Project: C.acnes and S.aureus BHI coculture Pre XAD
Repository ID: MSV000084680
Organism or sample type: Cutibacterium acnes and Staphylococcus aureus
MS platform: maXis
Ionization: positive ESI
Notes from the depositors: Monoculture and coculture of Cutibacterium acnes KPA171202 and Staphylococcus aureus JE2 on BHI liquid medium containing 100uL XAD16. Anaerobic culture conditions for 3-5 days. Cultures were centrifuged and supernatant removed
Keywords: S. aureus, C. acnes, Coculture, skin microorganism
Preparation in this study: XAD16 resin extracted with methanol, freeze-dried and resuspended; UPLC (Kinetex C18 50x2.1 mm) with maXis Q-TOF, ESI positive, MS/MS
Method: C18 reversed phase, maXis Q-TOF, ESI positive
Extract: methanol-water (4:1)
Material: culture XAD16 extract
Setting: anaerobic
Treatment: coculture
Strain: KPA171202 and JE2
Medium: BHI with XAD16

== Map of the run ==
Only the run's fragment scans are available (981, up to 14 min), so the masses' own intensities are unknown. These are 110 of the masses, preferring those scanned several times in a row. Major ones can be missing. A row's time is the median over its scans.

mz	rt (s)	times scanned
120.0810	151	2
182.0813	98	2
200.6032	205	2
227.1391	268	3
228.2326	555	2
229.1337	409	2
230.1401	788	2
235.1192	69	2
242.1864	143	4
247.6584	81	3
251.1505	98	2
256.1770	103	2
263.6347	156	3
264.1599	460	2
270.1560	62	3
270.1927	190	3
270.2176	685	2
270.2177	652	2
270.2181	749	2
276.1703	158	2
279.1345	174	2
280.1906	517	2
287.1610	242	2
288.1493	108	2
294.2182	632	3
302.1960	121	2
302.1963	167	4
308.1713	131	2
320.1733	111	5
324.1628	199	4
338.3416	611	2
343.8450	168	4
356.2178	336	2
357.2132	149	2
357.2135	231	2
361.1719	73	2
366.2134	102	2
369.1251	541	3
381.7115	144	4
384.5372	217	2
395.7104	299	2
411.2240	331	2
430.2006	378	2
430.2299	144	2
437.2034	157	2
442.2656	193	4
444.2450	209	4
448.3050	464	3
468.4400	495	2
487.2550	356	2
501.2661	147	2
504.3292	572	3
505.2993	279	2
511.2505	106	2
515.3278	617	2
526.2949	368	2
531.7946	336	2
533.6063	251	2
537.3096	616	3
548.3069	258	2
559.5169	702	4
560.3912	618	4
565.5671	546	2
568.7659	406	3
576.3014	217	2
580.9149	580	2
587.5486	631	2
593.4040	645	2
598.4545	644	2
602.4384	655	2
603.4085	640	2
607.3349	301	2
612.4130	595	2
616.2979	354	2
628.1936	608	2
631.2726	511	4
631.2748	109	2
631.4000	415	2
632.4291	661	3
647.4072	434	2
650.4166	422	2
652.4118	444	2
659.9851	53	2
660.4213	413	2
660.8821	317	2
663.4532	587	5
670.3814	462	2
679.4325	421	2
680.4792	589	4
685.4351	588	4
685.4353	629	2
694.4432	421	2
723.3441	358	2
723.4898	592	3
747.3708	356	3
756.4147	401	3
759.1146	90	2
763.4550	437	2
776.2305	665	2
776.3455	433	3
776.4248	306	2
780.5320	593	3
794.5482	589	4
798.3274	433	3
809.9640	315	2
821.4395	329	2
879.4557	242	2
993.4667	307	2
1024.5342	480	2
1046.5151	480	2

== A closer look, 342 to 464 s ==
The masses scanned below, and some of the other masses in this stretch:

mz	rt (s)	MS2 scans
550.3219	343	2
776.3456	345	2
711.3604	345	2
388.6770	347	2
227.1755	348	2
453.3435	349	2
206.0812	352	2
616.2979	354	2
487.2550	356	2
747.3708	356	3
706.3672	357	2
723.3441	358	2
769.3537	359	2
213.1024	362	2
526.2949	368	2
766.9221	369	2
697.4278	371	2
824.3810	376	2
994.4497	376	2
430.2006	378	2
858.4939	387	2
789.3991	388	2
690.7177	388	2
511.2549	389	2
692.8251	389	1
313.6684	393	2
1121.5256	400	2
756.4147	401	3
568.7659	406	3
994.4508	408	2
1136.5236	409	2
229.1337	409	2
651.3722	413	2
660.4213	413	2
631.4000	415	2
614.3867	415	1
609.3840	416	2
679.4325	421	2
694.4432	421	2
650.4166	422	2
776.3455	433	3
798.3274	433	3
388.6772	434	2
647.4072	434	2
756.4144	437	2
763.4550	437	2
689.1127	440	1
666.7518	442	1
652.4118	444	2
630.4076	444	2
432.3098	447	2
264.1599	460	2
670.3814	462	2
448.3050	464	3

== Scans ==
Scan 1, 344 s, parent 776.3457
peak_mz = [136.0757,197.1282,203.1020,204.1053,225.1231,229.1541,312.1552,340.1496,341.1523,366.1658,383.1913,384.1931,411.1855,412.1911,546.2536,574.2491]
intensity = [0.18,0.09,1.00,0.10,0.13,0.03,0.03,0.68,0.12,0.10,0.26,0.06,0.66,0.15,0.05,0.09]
Ion C35H50N7O13+, likely [M+H]+ of C35H49N7O13; structure open. Confidence 0.96. Likely class: Polypeptides.
Structure candidates for C35H49N7O13 [M+H]+, most likely first: 10% CC(C)CC(NC(=O)C1CCC(=O)N1)C(=O)NC(CC(=O)O)C(=O)NC(C)C(=O)NC(Cc1ccc(O)cc1)C(=O)N1CCCC1C(=O)NC(CO)C(=O)O (in silico) | 90% none of these

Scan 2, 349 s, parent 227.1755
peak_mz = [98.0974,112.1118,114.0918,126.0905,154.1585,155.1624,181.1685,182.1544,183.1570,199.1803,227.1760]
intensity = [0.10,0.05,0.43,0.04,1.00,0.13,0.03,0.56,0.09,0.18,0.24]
Ion C12H23N2O2+, likely [M+H]+ of C12H22N2O2; structure open. Confidence 0.98.
Structure candidates for C12H22N2O2 [M+H]+, most likely first: 49% Cyclo(L-leucyl-leucyl), CC(C)CC1NC(=O)C(CC(C)C)NC1=O | 6% Cyclo-(Leu-Ile), CCC(C)C1N=C(O)C(CC(C)C)N=C1O | 5% cyclo(L-isoleucyl-isoleucyl), CCC(C)C1NC(=O)C(C(C)CC)NC1=O | 40% none of these

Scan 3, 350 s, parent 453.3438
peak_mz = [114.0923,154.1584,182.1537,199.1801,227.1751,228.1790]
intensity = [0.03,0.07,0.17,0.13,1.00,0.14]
Appears at about the same time as scan 2, and together they fit one molecule, C12H22N2O2, as [M+H]+ there and [2M+H]+ here. That would make the ion C24H45N4O4+.

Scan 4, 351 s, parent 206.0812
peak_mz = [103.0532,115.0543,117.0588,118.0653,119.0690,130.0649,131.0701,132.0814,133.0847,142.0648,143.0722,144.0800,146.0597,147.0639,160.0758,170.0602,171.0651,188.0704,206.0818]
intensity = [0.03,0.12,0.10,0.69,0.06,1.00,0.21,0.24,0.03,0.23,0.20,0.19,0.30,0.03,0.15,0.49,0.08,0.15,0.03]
[M+H]+ of Indolelactic acid (C11H11NO3); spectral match. O=C(O)C(O)Cc1c[nH]c2ccccc12

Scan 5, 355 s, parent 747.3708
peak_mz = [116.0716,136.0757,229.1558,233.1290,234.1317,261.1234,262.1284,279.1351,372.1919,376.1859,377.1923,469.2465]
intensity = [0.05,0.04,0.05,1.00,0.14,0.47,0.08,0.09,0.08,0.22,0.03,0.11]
Ion C39H51N6O9+, likely [M+H]+ of C39H50N6O9; structure open. Confidence 0.96. Likely class: Polypeptides.

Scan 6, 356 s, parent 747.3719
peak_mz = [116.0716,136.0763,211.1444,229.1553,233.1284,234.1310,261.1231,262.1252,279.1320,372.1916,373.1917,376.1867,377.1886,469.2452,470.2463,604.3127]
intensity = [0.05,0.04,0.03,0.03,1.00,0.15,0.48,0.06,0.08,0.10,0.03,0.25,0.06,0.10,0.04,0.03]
Ion C39H51N6O9+, likely [M+H]+ of C39H50N6O9; structure open. Confidence 0.96.

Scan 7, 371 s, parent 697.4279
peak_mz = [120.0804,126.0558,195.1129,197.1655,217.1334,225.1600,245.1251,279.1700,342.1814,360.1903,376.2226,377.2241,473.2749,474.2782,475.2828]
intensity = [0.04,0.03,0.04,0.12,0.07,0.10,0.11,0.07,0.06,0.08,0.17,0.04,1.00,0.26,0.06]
Ion C37H57N6O7+, likely [M+H]+ of C37H56N6O7; structure open. Confidence 0.96. Likely class: Polypeptides.

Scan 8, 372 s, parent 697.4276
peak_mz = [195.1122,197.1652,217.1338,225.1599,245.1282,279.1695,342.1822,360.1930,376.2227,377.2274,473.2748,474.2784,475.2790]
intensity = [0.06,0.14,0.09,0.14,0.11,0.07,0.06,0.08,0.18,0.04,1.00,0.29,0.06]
Ion C37H57N6O7+, likely [M+H]+ of C37H56N6O7; structure open. Confidence 0.96. Likely class: Polypeptides.

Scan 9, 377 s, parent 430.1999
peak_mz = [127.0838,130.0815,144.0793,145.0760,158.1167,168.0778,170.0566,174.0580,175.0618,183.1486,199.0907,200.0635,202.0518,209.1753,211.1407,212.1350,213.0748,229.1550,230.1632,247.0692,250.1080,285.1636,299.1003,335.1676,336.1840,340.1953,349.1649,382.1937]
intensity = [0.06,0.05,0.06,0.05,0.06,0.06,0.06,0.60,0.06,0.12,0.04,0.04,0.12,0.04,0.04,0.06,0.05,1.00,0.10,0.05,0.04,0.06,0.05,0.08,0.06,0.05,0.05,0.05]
Best ion formula, uncertain: C19H32N3O6S+. Confidence 0.74.

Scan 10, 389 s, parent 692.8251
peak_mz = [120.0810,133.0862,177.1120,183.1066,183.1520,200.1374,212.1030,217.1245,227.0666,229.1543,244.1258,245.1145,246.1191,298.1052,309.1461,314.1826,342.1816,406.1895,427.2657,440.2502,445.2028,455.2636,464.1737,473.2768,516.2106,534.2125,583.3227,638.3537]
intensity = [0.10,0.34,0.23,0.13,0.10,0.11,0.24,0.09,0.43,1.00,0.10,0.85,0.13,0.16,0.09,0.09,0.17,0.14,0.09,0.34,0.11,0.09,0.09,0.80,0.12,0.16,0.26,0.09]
By mass alone: 133.0862 C6H13O3+, 120.0810 C8H10N+. Possible markers: 133.0862 (polyethylene glycol unit).

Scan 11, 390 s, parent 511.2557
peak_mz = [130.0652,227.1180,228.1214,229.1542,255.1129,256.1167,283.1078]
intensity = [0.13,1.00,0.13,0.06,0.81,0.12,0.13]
Ion C27H35N4O6+, likely [M+H]+ of C27H34N4O6; structure open. Confidence 0.95.

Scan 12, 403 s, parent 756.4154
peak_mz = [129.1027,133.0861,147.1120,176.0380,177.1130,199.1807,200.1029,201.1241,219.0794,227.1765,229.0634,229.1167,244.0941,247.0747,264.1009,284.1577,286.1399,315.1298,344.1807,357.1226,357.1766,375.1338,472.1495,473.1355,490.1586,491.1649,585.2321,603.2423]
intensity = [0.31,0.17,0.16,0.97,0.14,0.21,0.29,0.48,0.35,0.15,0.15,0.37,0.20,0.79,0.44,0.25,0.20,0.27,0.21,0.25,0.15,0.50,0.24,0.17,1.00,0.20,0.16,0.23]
Ion C41H52F2N9O3+; neutral C41H51F2N9O3, RDBE 20; structure open.

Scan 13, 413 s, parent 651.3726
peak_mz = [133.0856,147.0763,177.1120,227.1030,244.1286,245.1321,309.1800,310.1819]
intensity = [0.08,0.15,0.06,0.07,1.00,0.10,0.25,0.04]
The ion is C31H51N6O9+. Confidence 0.95.

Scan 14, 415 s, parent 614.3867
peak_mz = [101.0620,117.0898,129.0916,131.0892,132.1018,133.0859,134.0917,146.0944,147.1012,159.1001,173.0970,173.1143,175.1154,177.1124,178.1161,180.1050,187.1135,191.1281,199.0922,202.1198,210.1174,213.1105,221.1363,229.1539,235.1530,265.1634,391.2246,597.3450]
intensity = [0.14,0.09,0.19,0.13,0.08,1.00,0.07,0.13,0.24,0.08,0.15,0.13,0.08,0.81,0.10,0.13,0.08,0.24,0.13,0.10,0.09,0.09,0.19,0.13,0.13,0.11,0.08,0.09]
By mass alone: 129.0916 C7H13O2+.

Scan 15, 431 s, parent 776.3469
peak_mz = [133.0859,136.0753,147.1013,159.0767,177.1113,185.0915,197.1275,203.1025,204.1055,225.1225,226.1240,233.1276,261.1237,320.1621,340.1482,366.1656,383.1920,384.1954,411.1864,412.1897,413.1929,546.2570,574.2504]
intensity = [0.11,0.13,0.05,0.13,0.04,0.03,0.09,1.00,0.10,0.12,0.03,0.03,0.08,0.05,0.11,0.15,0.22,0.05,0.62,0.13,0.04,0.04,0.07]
Ion C35H50N7O13+, likely [M+H]+ of C35H49N7O13; structure open. Confidence 0.93. Likely class: Polypeptides.
Structure candidates for C35H49N7O13 [M+H]+, most likely first: 10% CC(C)CC(NC(=O)C1CCC(=O)N1)C(=O)NC(CC(=O)O)C(=O)NC(C)C(=O)NC(Cc1ccc(O)cc1)C(=O)N1CCCC1C(=O)NC(CO)C(=O)O (in silico) | 90% none of these

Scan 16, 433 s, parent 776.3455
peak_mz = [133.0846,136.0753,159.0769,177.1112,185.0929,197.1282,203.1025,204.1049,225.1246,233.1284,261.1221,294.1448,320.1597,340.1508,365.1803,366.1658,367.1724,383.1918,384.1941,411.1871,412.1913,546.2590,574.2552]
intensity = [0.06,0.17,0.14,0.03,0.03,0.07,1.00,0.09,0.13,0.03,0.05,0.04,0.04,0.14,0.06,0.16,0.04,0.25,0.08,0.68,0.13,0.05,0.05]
Ion C35H50N7O13+, likely [M+H]+ of C35H49N7O13; structure open. Confidence 0.94. Likely class: Polypeptides.
Structure candidates for C35H49N7O13 [M+H]+, most likely first: 10% CC(C)CC(NC(=O)C1CCC(=O)N1)C(=O)NC(CC(=O)O)C(=O)NC(C)C(=O)NC(Cc1ccc(O)cc1)C(=O)N1CCCC1C(=O)NC(CO)C(=O)O (in silico) | 90% none of these

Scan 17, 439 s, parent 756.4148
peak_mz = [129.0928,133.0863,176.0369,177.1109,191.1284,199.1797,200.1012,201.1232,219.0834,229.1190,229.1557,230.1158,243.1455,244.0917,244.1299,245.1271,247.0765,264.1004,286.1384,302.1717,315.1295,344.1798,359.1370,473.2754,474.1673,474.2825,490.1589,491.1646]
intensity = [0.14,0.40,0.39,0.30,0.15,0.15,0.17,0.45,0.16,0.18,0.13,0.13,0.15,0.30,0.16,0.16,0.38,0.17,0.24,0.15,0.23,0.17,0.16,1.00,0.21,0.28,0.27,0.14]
C41H52F2N9O3+ fits the precursor's mass; [M+H]+ of C41H51F2N9O3. Structure not assigned.

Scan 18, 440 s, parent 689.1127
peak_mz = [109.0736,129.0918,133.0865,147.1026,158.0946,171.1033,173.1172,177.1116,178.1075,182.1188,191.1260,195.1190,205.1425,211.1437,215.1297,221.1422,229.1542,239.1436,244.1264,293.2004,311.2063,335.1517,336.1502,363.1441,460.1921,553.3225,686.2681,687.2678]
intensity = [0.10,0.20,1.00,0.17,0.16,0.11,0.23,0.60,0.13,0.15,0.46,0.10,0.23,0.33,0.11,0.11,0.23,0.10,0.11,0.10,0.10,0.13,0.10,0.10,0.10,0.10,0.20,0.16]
By mass alone: 133.0865 C6H13O3+, 129.0918 C7H13O2+. Possible markers: 133.0865 (polyethylene glycol unit).

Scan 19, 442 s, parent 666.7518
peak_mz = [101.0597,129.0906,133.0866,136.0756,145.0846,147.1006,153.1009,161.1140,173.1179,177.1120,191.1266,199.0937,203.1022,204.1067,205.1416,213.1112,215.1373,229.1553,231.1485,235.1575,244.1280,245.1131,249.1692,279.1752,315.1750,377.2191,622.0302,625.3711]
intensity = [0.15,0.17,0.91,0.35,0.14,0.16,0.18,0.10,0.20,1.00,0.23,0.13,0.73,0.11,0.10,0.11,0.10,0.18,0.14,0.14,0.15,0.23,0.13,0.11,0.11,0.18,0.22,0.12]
By mass alone: 173.1179 C9H17O3+, 133.0866 C6H13O3+, 101.0597 C5H9O2+. Possible markers: 133.0866 (polyethylene glycol unit).

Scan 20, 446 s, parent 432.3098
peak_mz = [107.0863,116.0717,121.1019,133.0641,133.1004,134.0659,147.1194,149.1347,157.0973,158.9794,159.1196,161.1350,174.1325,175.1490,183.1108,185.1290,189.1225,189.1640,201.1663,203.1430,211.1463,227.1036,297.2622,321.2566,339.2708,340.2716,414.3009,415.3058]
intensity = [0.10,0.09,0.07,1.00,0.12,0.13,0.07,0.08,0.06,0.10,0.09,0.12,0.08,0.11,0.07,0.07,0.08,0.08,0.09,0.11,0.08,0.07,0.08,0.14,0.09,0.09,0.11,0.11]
The ion is C26H42NO4+. Confidence 0.94.

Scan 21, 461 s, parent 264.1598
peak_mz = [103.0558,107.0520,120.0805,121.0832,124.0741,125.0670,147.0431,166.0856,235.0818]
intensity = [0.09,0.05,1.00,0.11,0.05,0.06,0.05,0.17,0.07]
Putatively Phe-C6:0 (C15H21NO3, [M+H]+): CCCCCC(=O)NC(Cc1ccccc1)C(=O)O

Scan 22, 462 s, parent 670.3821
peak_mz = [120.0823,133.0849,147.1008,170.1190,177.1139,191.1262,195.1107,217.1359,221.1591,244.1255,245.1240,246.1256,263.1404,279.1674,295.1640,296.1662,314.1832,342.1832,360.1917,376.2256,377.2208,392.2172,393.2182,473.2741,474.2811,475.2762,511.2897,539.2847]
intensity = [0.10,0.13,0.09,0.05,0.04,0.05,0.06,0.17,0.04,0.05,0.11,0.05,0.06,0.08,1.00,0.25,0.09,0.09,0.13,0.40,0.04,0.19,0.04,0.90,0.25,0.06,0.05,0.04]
Ion C35H52N5O8+, likely [M+H]+ of C35H51N5O8; structure open. Confidence 0.95. Likely class: Polypeptides.

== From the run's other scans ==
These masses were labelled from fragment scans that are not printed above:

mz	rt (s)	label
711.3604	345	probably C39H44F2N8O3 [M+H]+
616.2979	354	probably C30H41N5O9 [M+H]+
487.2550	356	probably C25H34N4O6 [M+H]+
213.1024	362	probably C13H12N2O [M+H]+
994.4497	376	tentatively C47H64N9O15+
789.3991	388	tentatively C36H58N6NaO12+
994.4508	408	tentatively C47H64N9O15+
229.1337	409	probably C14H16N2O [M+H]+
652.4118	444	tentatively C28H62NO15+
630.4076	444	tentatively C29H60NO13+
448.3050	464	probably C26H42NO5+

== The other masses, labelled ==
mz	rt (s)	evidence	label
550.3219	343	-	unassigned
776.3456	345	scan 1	probably C35H49N7O13 [M+H]+
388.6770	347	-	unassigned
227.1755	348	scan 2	probably C12H22N2O2 [M+H]+
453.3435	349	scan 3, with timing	probably [2M+H]+ of the molecule that gives 227.1755 (C12H22N2O2)
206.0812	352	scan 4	putatively Indolelactic acid, C11H11NO3 [M+H]+
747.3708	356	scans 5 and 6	probably C39H50N6O9 [M+H]+
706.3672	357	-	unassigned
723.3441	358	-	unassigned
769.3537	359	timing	probably [M+Na]+ of the molecule that gives 747.3708 (C39H50N6O9)
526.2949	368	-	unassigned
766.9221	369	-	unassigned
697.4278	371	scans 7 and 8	probably C37H56N6O7 [M+H]+
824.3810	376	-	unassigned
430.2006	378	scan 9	tentatively C19H32N3O6S+
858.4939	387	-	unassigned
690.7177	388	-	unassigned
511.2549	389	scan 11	probably C27H34N4O6 [M+H]+
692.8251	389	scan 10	unassigned
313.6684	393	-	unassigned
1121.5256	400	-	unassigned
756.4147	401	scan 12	C41H52F2N9O3+
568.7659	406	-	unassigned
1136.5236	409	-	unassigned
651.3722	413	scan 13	C31H51N6O9+
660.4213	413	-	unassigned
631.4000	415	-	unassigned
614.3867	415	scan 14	unassigned
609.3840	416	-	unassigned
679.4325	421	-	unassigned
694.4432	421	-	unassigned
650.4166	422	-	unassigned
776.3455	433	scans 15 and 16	probably C35H49N7O13 [M+H]+
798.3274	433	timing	probably [M+Na]+ of the molecule that gives 776.3455 (C35H49N7O13)
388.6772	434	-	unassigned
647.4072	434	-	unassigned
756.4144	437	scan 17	probably C41H51F2N9O3 [M+H]+
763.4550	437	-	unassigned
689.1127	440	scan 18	unassigned
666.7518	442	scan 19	unassigned
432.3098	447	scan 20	C26H42NO4+
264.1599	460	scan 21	putatively Phe-C6:0, C15H21NO3 [M+H]+
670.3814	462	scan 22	probably C35H51N5O8 [M+H]+

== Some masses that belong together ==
- At 348 s, 2 masses probably come from one molecule, C12H22N2O2: 227.1755 [M+H]+ and 453.3435 [2M+H]+.
- At 356 s, 2 masses probably come from one molecule, C39H50N6O9: 747.3708 [M+H]+ and 769.3537 [M+Na]+.
- At 433 s, 2 masses probably come from one molecule, C35H49N7O13: 776.3455 [M+H]+ and 798.3274 [M+Na]+.